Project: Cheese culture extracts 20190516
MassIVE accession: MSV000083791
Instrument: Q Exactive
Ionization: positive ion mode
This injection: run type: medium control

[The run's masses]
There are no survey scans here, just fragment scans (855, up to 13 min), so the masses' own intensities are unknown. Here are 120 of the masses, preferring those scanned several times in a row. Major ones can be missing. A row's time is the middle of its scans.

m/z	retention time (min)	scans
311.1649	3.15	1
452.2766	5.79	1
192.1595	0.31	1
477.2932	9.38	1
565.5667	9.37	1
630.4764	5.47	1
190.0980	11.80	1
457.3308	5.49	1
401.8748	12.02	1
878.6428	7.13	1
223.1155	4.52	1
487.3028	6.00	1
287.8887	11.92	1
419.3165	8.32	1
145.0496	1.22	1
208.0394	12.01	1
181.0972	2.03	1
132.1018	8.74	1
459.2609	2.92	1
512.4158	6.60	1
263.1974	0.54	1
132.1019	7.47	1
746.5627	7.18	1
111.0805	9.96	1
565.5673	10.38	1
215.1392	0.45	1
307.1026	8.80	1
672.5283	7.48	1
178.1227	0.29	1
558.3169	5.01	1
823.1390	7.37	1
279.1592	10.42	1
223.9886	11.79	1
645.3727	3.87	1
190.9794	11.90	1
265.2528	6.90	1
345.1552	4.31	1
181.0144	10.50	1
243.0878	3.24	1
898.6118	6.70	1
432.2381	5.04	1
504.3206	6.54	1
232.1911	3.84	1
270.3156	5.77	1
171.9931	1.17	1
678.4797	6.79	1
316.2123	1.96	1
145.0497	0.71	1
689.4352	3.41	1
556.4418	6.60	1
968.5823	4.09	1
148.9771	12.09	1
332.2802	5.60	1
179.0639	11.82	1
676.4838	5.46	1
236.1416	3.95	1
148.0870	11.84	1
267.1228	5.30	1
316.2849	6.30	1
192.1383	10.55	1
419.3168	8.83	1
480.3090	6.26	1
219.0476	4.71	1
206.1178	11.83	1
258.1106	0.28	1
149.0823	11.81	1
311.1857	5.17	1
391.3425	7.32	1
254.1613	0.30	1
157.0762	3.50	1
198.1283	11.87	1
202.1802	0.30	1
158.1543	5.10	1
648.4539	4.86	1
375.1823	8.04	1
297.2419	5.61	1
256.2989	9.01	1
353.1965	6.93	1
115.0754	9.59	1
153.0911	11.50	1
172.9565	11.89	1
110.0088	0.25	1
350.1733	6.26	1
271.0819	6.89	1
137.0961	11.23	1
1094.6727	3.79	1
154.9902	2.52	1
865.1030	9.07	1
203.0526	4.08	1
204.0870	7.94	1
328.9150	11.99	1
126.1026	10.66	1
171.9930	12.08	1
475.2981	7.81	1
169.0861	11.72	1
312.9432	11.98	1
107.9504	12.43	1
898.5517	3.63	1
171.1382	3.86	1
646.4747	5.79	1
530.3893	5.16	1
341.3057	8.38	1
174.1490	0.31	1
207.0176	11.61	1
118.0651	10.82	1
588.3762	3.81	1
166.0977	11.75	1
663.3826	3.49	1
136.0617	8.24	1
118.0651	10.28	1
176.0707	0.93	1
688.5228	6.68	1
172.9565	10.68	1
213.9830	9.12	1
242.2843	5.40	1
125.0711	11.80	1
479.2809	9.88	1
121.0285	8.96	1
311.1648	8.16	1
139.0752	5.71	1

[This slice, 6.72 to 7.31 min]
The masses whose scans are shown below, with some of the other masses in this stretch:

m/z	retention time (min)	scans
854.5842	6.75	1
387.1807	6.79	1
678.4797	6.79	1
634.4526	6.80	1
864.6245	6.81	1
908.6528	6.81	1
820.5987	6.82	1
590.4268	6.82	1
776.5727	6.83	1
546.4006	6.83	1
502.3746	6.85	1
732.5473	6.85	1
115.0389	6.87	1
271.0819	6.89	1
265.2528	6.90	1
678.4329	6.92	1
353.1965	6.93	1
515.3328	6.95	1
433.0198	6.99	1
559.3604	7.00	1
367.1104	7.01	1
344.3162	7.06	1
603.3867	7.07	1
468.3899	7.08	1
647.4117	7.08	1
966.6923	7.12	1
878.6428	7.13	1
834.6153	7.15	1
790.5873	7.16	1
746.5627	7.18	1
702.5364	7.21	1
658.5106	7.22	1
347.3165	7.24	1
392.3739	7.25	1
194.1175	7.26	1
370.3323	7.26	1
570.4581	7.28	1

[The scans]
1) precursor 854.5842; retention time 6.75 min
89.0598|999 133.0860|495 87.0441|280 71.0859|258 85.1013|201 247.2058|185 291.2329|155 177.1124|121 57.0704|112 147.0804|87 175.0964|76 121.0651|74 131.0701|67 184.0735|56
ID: [M+NH4]+ of C43H80O15; a weak lead is CCCCCCCCCc1ccc(OCCOCCOCCOCCOCCOCCOCCOCCOCCOCCOCCOCCOCCOCCO)cc1 or something close to it. Confidence 0.52.
Ranked candidates for C43H80O15 [M+NH4]+:
- CCCCCCCCCc1ccc(OCCOCCOCCOCCOCCOCCOCCOCCOCCOCCOCCOCCOCCOCCO)cc1 0.33
- CCC(C)CCC(CC)c1ccc(OCCOCCOCCOCCOCCOCCOCCOCCOCCOCCOCCOCCOCCOCCO)cc1 0.06
- CCCCCCC(C)(C)c1ccc(OCCOCCOCCOCCOCCOCCOCCOCCOCCOCCOCCOCCOCCOCCO)cc1 0.04
- not listed 0.57
Peaks:
- 57.0704 C4H9+
- 71.0859 C5H11+
- 85.1013 C6H13+
- 87.0441 C4H7O2+
- 89.0598 C4H9O2+
- 121.0651 C8H9O+
- 131.0701 C6H11O3+
- 133.0860 C6H13O3+
- 147.0804 C10H11O+
- 175.0964 C8H15O4+
- 177.1124 C8H17O4+
- 247.2058 C17H27O+
- 291.2329 C19H31O2+

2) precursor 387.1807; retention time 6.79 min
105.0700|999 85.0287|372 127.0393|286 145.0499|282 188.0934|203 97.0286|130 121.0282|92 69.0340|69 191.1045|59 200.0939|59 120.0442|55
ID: Best ion formula, uncertain: C22H27O6+. Confidence 0.66.
Peaks:
- 69.0340 C4H5O+
- 85.0287 C4H5O2+
- 97.0286 C5H5O2+
- 105.0700 C8H9+
- 121.0282 C7H5O2+
- 127.0393 C6H7O3+
- 145.0499 C6H9O4+

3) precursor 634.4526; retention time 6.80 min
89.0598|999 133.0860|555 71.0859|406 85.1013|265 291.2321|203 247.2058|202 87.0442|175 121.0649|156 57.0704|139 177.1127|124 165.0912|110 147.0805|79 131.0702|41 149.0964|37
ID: C33H60O10, seen as [M+NH4]+. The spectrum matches Nonoxynol-9, CCCCCCCCCc1ccc(OCCOCCOCCOCCOCCOCCOCCOCCOCCO)cc1 (MSI level 2).
Peaks:
- 57.0704 C4H9+ (*CCCC)
- 71.0859 C5H11+ (*CCCCC)
- 85.1013 C6H13+ (*CCCCCC)
- 87.0442 C4H7O2+
- 89.0598 C4H9O2+ (*CCOCCO)
- 121.0649 C8H9O+
- 131.0702 C6H11O3+
- 133.0860 C6H13O3+ (*CCOCCOCCO)
- 147.0805 C10H11O+
- 149.0964 C10H13O+
- 165.0912 C10H13O2+
- 177.1127 C8H17O4+ (*CCOCCOCCOCCO)
- 247.2058 C17H27O+ (*CCOc1ccc(CCCCCCCCC)cc1)
- 291.2321 C19H31O2+ (*CCOCCOc1ccc(CCCCCCCCC)cc1)

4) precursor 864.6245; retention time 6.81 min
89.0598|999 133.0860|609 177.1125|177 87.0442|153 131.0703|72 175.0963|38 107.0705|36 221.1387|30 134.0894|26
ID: [M+NH4]+ of C42H86O16; a weak lead is CCCCCCCCCCCCOCCOCCOCCOCCOCCOCCOCCOCCOCCOCCOCCOCCOCCOCCOCCO or something close to it. Confidence 0.52.
Peaks:
- 87.0442 C4H7O2+
- 89.0598 C4H9O2+
- 131.0703 C6H11O3+
- 133.0860 C6H13O3+
- 177.1125 C8H17O4+

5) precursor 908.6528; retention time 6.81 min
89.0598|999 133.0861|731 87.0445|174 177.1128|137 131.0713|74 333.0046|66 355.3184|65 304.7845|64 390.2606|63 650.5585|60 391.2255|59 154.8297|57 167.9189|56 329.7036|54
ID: C44H94NO17+; most likely C44H90O17 as [M+NH4]+. No structure assigned. Confidence 0.91.
Peaks:
- 87.0445 C4H7O2+
- 89.0598 C4H9O2+
- 131.0713 C6H11O3+
- 133.0861 C6H13O3+
- 177.1128 C8H17O4+
- 650.5585 C36H76NO8+

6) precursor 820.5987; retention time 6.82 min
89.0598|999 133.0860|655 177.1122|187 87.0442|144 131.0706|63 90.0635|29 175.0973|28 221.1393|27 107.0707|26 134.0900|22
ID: [M+NH4]+ of C40H82O15; a weak lead is CCCCCCCCCCCCOCCOCCOCCOCCOCCOCCOCCOCCOCCOCCOCCOCCOCCOCCO or something close to it. This scan alone may not settle the call. Confidence 0.51.
Peaks:
- 87.0442 C4H7O2+
- 89.0598 C4H9O2+
- 131.0706 C6H11O3+
- 133.0860 C6H13O3+
- 177.1122 C8H17O4+

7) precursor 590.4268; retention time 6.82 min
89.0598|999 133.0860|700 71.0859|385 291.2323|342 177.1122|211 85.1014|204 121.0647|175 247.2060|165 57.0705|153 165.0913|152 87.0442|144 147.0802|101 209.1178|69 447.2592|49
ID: [M+NH4]+ of C31H56O9; a weak lead is CCCCCCCCCc1ccc(OCCOCCOCCOCCOCCOCCOCCOCCO)cc1 or something close to it. Confidence 0.52.
Ranked candidates for C31H56O9 [M+NH4]+:
- CCCCCCCCCc1ccc(OCCOCCOCCOCCOCCOCCOCCOCCO)cc1 0.30
- CCCCCCC(C)(C)c1ccc(OCCOCCOCCOCCOCCOCCOCCOCCO)cc1 0.20
- not listed 0.50
Peaks:
- 57.0705 C4H9+
- 71.0859 C5H11+
- 85.1014 C6H13+
- 87.0442 C4H7O2+
- 121.0647 C8H9O+
- 147.0802 C10H11O+
- 165.0913 C10H13O2+
- 209.1178 C12H17O3+
- 247.2060 C17H27O+
- 291.2323 C19H31O2+
- 447.2592 C22H39O9+

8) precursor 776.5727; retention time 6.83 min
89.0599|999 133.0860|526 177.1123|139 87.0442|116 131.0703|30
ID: Best ion formula, uncertain: C38H82NO14+. Confidence 0.50. Class: Organooxygen compounds.
Ranked candidates for C38H78O14 [M+NH4]+:
- CCCCCCCCCCCCOCCOCCOCCOCCOCCOCCOCCOCCOCCOCCOCCOCCOCCO 0.42
- not listed 0.58
Peaks:
- 87.0442 C4H7O2+
- 89.0599 C4H9O2+
- 133.0860 C6H13O3+
- 177.1123 C8H17O4+

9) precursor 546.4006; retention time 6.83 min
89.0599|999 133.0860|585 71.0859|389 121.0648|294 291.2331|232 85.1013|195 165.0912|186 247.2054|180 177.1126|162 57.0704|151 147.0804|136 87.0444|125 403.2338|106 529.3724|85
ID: [M+NH4]+ of C29H52O8; a weak lead is CCCCCCCCCc1ccc(OCCOCCOCCOCCOCCOCCOCCO)cc1 or something close to it. Confidence 0.52.
Ranked candidates for C29H52O8 [M+NH4]+:
- CCCCCCCCCc1ccc(OCCOCCOCCOCCOCCOCCOCCO)cc1 0.22
- CCCCCCC(C)(C)c1ccc(OCCOCCOCCOCCOCCOCCOCCO)cc1 0.18
- not listed 0.60
Peaks:
- 57.0704 C4H9+
- 71.0859 C5H11+
- 85.1013 C6H13+
- 87.0444 C4H7O2+
- 121.0648 C8H9O+
- 147.0804 C10H11O+
- 165.0912 C10H13O2+
- 247.2054 C17H27O+
- 291.2331 C19H31O2+
- 403.2338 C20H35O8+
- 529.3724 C29H53O8+

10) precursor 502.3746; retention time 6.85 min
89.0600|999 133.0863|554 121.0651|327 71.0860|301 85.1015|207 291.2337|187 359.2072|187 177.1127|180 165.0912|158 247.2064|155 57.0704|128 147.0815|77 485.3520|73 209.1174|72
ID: Composition C27H52NO7+; not identified further. Confidence 1.00.
Peaks:
- 57.0704 C4H9+
- 71.0860 C5H11+
- 85.1015 C6H13+
- 121.0651 C8H9O+
- 147.0815 C10H11O+
- 165.0912 C10H13O2+
- 209.1174 C12H17O3+
- 247.2064 C17H27O+
- 359.2072 C18H31O7+

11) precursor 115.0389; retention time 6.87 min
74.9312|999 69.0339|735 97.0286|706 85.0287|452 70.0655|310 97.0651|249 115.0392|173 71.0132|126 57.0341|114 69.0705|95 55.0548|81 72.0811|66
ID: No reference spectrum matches. No formula scored well. Precursor loses H2O to 97.0286, CH2O to 85.0287, CH2O2 to 69.0339. Low-mass fragments fit 97.0286 C5H5O2+, 85.0287 C4H5O2+, 71.0132 C3H3O2+, 69.0339 C4H5O+, 57.0341 C3H5O+, 55.0548 C4H7+.

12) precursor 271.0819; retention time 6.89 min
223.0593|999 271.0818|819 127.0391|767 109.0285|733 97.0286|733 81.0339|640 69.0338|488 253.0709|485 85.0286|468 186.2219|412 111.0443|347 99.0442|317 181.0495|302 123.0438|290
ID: Composition C12H15O7+; not identified further. Confidence 0.99.
Peaks:
- 69.0338 C4H5O+
- 81.0339 C5H5O+
- 85.0286 C4H5O2+
- 97.0286 C5H5O2+
- 99.0442 C5H7O2+
- 109.0285 C6H5O2+
- 111.0443 C6H7O2+
- 123.0438 C7H7O2+
- 127.0391 C6H7O3+
- 181.0495 C9H9O4+
- 253.0709 C12H13O6+
- 271.0818 precursor

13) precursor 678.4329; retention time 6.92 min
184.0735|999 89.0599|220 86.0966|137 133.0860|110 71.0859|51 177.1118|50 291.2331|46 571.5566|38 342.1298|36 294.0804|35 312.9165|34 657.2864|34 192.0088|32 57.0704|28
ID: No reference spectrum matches. Tentative formulas, best first: C36H60N3O9+, score 0.46; C34H65NO10P+, score 0.21. Low-mass fragments fit 133.0860 C6H13O3+, 89.0599 C4H9O2+, 86.0966 C5H12N+, 71.0859 C5H11+. Possible markers: 89.0599 (polyethylene glycol unit).

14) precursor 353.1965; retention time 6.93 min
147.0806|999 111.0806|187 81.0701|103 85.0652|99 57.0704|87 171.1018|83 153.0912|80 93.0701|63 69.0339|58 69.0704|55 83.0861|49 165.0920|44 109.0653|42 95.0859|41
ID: C19H29O6+; most likely C19H28O6 as [M+H]+. No structure assigned. Confidence 0.76.
Peaks:
- 57.0704 C4H9+
- 69.0339 C4H5O+
- 69.0704 C5H9+
- 81.0701 C6H9+
- 83.0861 C6H11+
- 85.0652 C5H9O+
- 93.0701 C7H9+
- 95.0859 C7H11+
- 109.0653 C7H9O+
- 111.0806 C7H11O+
- 147.0806 C10H11O+
- 153.0912 C9H13O2+
- 165.0920 C10H13O2+
- 171.1018 C9H15O3+

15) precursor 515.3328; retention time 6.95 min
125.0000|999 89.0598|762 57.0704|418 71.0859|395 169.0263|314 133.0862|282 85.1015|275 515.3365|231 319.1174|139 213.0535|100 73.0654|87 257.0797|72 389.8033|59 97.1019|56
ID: C24H52O9P+; most likely C24H51O9P as [M+H]+. No structure assigned. Confidence 0.96.
Ranked candidates for C24H51O9P [M+H]+:
- CCCCCCCCCCCCCCOCCOCCOCCOCCOCCOP(=O)(O)O (in silico) 0.22
- not listed 0.78
Peaks:
- 57.0704 C4H9+
- 71.0859 C5H11+
- 73.0654 C4H9O+
- 85.1015 C6H13+
- 89.0598 C4H9O2+
- 97.1019 C7H13+
- 125.0000 C2H6O4P+
- 133.0862 C6H13O3+
- 169.0263 C4H10O5P+
- 213.0535 C6H14O6P+
- 257.0797 C8H18O7P+
- 515.3365 precursor

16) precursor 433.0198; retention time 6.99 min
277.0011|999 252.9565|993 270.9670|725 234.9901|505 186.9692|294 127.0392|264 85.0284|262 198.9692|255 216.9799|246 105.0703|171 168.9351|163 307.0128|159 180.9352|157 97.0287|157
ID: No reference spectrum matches. No formula scored well. Precursor loses C6H10O5 to 270.9670, C6H12O6 to 252.9565. Low-mass fragments fit 127.0392 C6H7O3+, 105.0703 C8H9+, 97.0287 C5H5O2+, 85.0284 C4H5O2+.

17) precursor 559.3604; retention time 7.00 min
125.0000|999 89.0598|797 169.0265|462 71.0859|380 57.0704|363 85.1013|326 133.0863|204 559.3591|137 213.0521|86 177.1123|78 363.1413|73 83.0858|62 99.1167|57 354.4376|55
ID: C26H56O10P+; most likely C26H55O10P as [M+H]+. No structure assigned. Confidence 0.95.
Ranked candidates for C26H55O10P [M+H]+:
- CCCCCCCCCCCCCCOCCOCCOCCOCCOCCOCCOP(=O)(O)O 0.49
- not listed 0.51
Peaks:
- 57.0704 C4H9+
- 71.0859 C5H11+
- 83.0858 C6H11+
- 85.1013 C6H13+
- 89.0598 C4H9O2+
- 99.1167 C7H15+
- 125.0000 C2H6O4P+
- 133.0863 C6H13O3+
- 169.0265 C4H10O5P+
- 177.1123 C8H17O4+
- 213.0521 C6H14O6P+
- 363.1413 C12H28O10P+
- 559.3591 precursor

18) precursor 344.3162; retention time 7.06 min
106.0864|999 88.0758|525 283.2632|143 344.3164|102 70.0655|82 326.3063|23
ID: Likely N,N-bis(2-hydroxyethyl)hexadecanamide, CCCCCCCCCCCCCCCC(=O)N(CCO)CCO or a close isomer (C20H41NO3, [M+H]+). Confidence 0.78.
Peaks:
- 70.0655 C4H8N+
- 88.0758 C4H10NO+
- 106.0864 C4H12NO2+
- 283.2632 C18H35O2+
- 344.3164 precursor

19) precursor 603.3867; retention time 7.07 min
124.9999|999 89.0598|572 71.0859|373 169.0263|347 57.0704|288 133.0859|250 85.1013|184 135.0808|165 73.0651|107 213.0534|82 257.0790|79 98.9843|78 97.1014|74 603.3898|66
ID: Composition C28H60O11P+; not identified further. Confidence 0.91.
Peaks:
- 57.0704 C4H9+
- 71.0859 C5H11+
- 73.0651 C4H9O+
- 85.1013 C6H13+
- 89.0598 C4H9O2+
- 97.1014 C7H13+
- 98.9843 H4O4P+
- 124.9999 C2H6O4P+
- 133.0859 C6H13O3+
- 135.0808 C9H11O+
- 169.0263 C4H10O5P+
- 213.0534 C6H14O6P+
- 257.0790 C8H18O7P+
- 603.3898 precursor

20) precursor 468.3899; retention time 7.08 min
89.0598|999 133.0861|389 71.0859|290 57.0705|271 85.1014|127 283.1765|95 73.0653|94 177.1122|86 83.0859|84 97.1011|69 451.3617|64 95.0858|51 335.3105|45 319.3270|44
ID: [M+NH4]+ of C24H50O7; a weak lead is Hexaethylene glycol monododecyl ether, CCCCCCCCCCCCOCCOCCOCCOCCOCCOCCO or something close to it. Confidence 0.52.
Ranked candidates for C24H50O7 [M+NH4]+:
- Hexaethylene glycol monododecyl ether, CCCCCCCCCCCCOCCOCCOCCOCCOCCOCCO 0.34
- not listed 0.66
Peaks:
- 57.0705 C4H9+
- 71.0859 C5H11+
- 73.0653 C4H9O+
- 83.0859 C6H11+
- 85.1014 C6H13+
- 95.0858 C7H11+
- 97.1011 C7H13+
- 283.1765 C12H27O7+

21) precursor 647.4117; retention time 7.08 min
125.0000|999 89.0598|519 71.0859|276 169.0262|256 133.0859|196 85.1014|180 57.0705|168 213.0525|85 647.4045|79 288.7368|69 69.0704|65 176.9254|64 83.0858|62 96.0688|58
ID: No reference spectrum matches. Tentative formulas, best first: C35H60NaO9+, score 0.10. Low-mass fragments fit 133.0859 C6H13O3+, 89.0598 C4H9O2+, 85.1014 C6H13+, 83.0858 C6H11+, 71.0859 C5H11+, 69.0704 C5H9+, 57.0705 C4H9+. Possible markers: 133.0859 (polyethylene glycol unit), 89.0598 (polyethylene glycol unit).

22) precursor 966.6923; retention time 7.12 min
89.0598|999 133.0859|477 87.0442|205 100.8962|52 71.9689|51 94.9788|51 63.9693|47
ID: C47H100NO18+; most likely C47H96O18 as [M+NH4]+. No structure assigned. Confidence 0.90.
Ranked candidates for C47H96O18 [M+NH4]+:
- CCCCCCCCCCCCCOCCOCCOCCOCCOCCOCCOCCOCCOCCOCCOCCOCCOCCOCCOCCOCCOCCO 0.29
- CC(C)CCCCCCCCCCOCCOCCOCCOCCOCCOCCOCCOCCOCCOCCOCCOCCOCCOCCOCCOCCOCCO 0.11
- not listed 0.60
Peaks:
- 87.0442 C4H7O2+
- 89.0598 C4H9O2+
- 133.0859 C6H13O3+

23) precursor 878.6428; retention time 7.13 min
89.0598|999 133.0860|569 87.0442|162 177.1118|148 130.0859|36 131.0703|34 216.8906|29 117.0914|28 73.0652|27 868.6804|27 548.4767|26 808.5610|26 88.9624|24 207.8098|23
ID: Best ion formula, uncertain: C43H92NO16+. Confidence 0.62.
Ranked candidates for C43H88O16 [M+NH4]+:
- CCCCCCCCCCCCCOCCOCCOCCOCCOCCOCCOCCOCCOCCOCCOCCOCCOCCOCCOCCO 0.34
- not listed 0.66
Peaks:
- 87.0442 C4H7O2+
- 89.0598 C4H9O2+
- 133.0860 C6H13O3+
- 177.1118 C8H17O4+

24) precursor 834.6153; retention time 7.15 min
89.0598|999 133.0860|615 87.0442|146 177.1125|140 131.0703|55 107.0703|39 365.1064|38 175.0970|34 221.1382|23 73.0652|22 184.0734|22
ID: [M+NH4]+ of C41H84O15; a weak lead is CCCCCCCCCCCCCOCCOCCOCCOCCOCCOCCOCCOCCOCCOCCOCCOCCOCCOCCO or something close to it. Confidence 0.51.
Ranked candidates for C41H84O15 [M+NH4]+:
- CCCCCCCCCCCCCOCCOCCOCCOCCOCCOCCOCCOCCOCCOCCOCCOCCOCCOCCO 0.37
- CC(C)CCCCCCCCCCOCCOCCOCCOCCOCCOCCOCCOCCOCCOCCOCCOCCOCCOCCO 0.05
- not listed 0.58
Peaks:
- 87.0442 C4H7O2+
- 89.0598 C4H9O2+
- 131.0703 C6H11O3+
- 133.0860 C6H13O3+
- 177.1125 C8H17O4+

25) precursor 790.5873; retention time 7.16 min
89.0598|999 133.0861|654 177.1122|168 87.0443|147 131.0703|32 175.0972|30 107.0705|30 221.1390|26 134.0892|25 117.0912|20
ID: C39H84NO14+; most likely C39H80O14 as [M+NH4]+. No structure assigned. Confidence 0.76.
Peaks:
- 87.0443 C4H7O2+
- 89.0598 C4H9O2+
- 133.0861 C6H13O3+
- 177.1122 C8H17O4+

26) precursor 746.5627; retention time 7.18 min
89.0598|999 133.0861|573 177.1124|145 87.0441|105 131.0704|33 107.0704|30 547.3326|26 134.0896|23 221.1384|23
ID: Best ion formula, uncertain: C37H80NO13+. Confidence 0.66. Class: Organooxygen compounds.
Ranked candidates for C37H76O13 [M+NH4]+:
- CCCCCCCCCCCCCOCCOCCOCCOCCOCCOCCOCCOCCOCCOCCOCCOCCO 0.16
- CCCCCCCCCCCC(C)OCCOCCOCCOCCOCCOCCOCCOCCOCCOCCOCCOCCO (in silico) 0.06
- not listed 0.78
Peaks:
- 87.0441 C4H7O2+
- 89.0598 C4H9O2+
- 133.0861 C6H13O3+
- 177.1124 C8H17O4+

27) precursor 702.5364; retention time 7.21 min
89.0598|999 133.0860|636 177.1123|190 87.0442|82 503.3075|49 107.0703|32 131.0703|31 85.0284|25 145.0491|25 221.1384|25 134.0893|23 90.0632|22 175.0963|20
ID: Best ion formula, uncertain: C35H76NO12+. Confidence 0.58.
Ranked candidates for C35H72O12 [M+NH4]+:
- CCCCCCCCCCCCCOCCOCCOCCOCCOCCOCCOCCOCCOCCOCCOCCO 0.41
- not listed 0.59
Peaks:
- 87.0442 C4H7O2+
- 89.0598 C4H9O2+
- 133.0860 C6H13O3+
- 177.1123 C8H17O4+
- 503.3075 C22H47O12+

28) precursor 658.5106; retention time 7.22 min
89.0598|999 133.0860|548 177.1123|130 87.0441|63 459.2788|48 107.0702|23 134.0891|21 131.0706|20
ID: C33H72NO11+; most likely C33H68O11 as [M+NH4]+. No structure assigned. Confidence 0.78. Class: Organooxygen compounds.
Ranked candidates for C33H68O11 [M+NH4]+:
- C13-Alcohol-10-ethoxylate, CCCCCCCCCCCCCOCCOCCOCCOCCOCCOCCOCCOCCOCCOCCO 0.23
- CCCCCCCCCCCC(C)OCCOCCOCCOCCOCCOCCOCCOCCOCCOCCO 0.20
- CC(C)CCCCCCCCCCOCCOCCOCCOCCOCCOCCOCCOCCOCCOCCO 0.05
- not listed 0.52
Peaks:
- 87.0441 C4H7O2+
- 89.0598 C4H9O2+
- 133.0860 C6H13O3+
- 177.1123 C8H17O4+

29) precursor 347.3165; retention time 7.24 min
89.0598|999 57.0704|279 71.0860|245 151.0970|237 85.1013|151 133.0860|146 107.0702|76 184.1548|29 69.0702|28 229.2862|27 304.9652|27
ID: [M+H]+ of C20H42O4; a weak lead is 2-[2-(2-tetradecoxyethoxy)ethoxy]ethanol, CCCCCCCCCCCCCCOCCOCCOCCO or something close to it. Confidence 0.53.
Ranked candidates for C20H42O4 [M+H]+:
- 2-[2-(2-tetradecoxyethoxy)ethoxy]ethanol, CCCCCCCCCCCCCCOCCOCCOCCO 0.41
- not listed 0.59
Peaks:
- 57.0704 C4H9+
- 71.0860 C5H11+
- 85.1013 C6H13+
- 107.0702 C4H11O3+
- 151.0970 C6H15O4+

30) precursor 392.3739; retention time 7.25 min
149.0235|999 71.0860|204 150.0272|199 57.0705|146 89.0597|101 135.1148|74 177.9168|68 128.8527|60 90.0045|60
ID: C22H50NO4+; most likely C22H46O4 as [M+NH4]+. No structure assigned.

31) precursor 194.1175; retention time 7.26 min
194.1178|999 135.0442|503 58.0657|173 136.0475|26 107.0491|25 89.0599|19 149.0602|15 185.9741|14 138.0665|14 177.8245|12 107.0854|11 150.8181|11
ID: C11H16NO2+; most likely C11H16NO2 as [M]+. No structure assigned. Confidence 0.87.
Ranked candidates for C11H16NO2 [M]+:
- (4-carboxyphenyl)methyl-trimethylazanium, C[N+](C)(C)Cc1ccc(C(=O)O)cc1 0.55
- (3-carboxyphenyl)methyl-trimethylazanium, C[N+](C)(C)Cc1cccc(C(=O)O)c1 0.06
- not listed 0.39
Peaks:
- 58.0657 C3H8N+
- 107.0491 C7H7O+
- 135.0442 C8H7O2+
- 194.1178 precursor

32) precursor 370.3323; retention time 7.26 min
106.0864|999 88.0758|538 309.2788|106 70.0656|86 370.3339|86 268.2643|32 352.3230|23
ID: C22H43NO3, [M+H]+: FA 18:1 amide of diethanolamine or an isomer (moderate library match).
Peaks:
- 70.0656 C4H8N+
- 88.0758 C4H10NO+
- 106.0864 C4H12NO2+
- 309.2788 C20H37O2+
- 370.3339 precursor

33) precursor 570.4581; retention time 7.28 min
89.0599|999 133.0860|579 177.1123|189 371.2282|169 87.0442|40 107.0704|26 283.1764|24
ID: C29H64NO9+; most likely C29H60O9 as [M+NH4]+. No structure assigned. Confidence 0.96.
Ranked candidates for C29H60O9 [M+NH4]+:
- CCCCCCCCCCCC(C)OCCOCCOCCOCCOCCOCCOCCOCCO 0.26
- CCCCCCCCCCCCCOCCOCCOCCOCCOCCOCCOCCOCCO 0.14
- CCCCCCCCCCC(CC)OCCOCCOCCOCCOCCOCCOCCOCCO (in silico) 0.04
- CCCCCCC(CCCCCC)OCCOCCOCCOCCOCCOCCOCCOCCO (in silico) 0.03
- not listed 0.53
Peaks:
- 89.0599 C4H9O2+
- 133.0860 C6H13O3+
- 177.1123 C8H17O4+
- 371.2282 C16H35O9+

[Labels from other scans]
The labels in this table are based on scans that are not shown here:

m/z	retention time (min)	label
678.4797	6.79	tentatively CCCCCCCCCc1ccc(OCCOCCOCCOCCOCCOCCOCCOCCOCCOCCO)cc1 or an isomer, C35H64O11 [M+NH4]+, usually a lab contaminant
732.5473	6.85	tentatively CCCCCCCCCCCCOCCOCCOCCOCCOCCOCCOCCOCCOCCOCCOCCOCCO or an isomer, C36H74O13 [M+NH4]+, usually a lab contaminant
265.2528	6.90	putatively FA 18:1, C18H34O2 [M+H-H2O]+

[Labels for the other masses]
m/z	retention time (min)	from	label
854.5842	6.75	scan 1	tentatively CCCCCCCCCc1ccc(OCCOCCOCCOCCOCCOCCOCCOCCOCCOCCOCCOCCOCCOCCO)cc1 or an isomer, C43H80O15 [M+NH4]+, usually a lab contaminant
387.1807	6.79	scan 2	tentatively C22H27O6+
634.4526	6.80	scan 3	putatively Nonoxynol-9, C33H60O10 [M+NH4]+, usually a lab contaminant
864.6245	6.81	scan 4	tentatively CCCCCCCCCCCCOCCOCCOCCOCCOCCOCCOCCOCCOCCOCCOCCOCCOCCOCCOCCO or an isomer, C42H86O16 [M+NH4]+, usually a lab contaminant
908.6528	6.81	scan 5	probably C44H90O17 [M+NH4]+, in a PEG-type series, so probably a contaminant
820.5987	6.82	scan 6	tentatively CCCCCCCCCCCCOCCOCCOCCOCCOCCOCCOCCOCCOCCOCCOCCOCCOCCOCCO or an isomer, C40H82O15 [M+NH4]+, usually a lab contaminant
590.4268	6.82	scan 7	tentatively CCCCCCCCCc1ccc(OCCOCCOCCOCCOCCOCCOCCOCCO)cc1 or an isomer, C31H56O9 [M+NH4]+, usually a lab contaminant
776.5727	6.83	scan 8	tentatively C38H82NO14+, in a PEG-type series, so probably a contaminant
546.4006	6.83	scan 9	tentatively CCCCCCCCCc1ccc(OCCOCCOCCOCCOCCOCCOCCO)cc1 or an isomer, C29H52O8 [M+NH4]+, usually a lab contaminant
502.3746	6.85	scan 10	C27H52NO7+, in a PEG-type series, so probably a contaminant
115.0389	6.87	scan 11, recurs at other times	not assigned (perhaps background, or a peak's tail)
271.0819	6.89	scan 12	C12H15O7+
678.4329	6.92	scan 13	not assigned
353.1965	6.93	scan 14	probably C19H28O6 [M+H]+
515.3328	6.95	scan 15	probably C24H51O9P [M+H]+
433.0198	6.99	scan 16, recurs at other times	not assigned (perhaps background, or a peak's tail)
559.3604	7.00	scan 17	probably C26H55O10P [M+H]+
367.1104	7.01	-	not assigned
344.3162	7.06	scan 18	likely N,N-bis(2-hydroxyethyl)hexadecanamide or an isomer, C20H41NO3 [M+H]+, usually a lab contaminant
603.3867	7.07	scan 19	C28H60O11P+
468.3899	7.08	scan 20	tentatively Hexaethylene glycol monododecyl ether or an isomer, C24H50O7 [M+NH4]+, usually a lab contaminant
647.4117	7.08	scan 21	not assigned
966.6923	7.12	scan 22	probably C47H96O18 [M+NH4]+
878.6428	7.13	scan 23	tentatively C43H92NO16+
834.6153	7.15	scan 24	tentatively CCCCCCCCCCCCCOCCOCCOCCOCCOCCOCCOCCOCCOCCOCCOCCOCCOCCOCCO or an isomer, C41H84O15 [M+NH4]+, usually a lab contaminant
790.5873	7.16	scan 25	probably C39H80O14 [M+NH4]+
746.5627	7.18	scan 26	tentatively C37H80NO13+
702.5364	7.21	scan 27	tentatively C35H76NO12+
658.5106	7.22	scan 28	probably C33H68O11 [M+NH4]+
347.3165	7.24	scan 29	tentatively 2-[2-(2-tetradecoxyethoxy)ethoxy]ethanol or an isomer, C20H42O4 [M+H]+, usually a lab contaminant
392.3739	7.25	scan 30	probably C22H46O4 [M+NH4]+
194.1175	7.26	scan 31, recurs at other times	probably C11H16NO2 [M]+ (perhaps background, or a peak's tail)
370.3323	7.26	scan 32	tentatively FA 18:1 amide of diethanolamine or an isomer, C22H43NO3 [M+H]+, usually a lab contaminant
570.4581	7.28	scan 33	probably C29H60O9 [M+NH4]+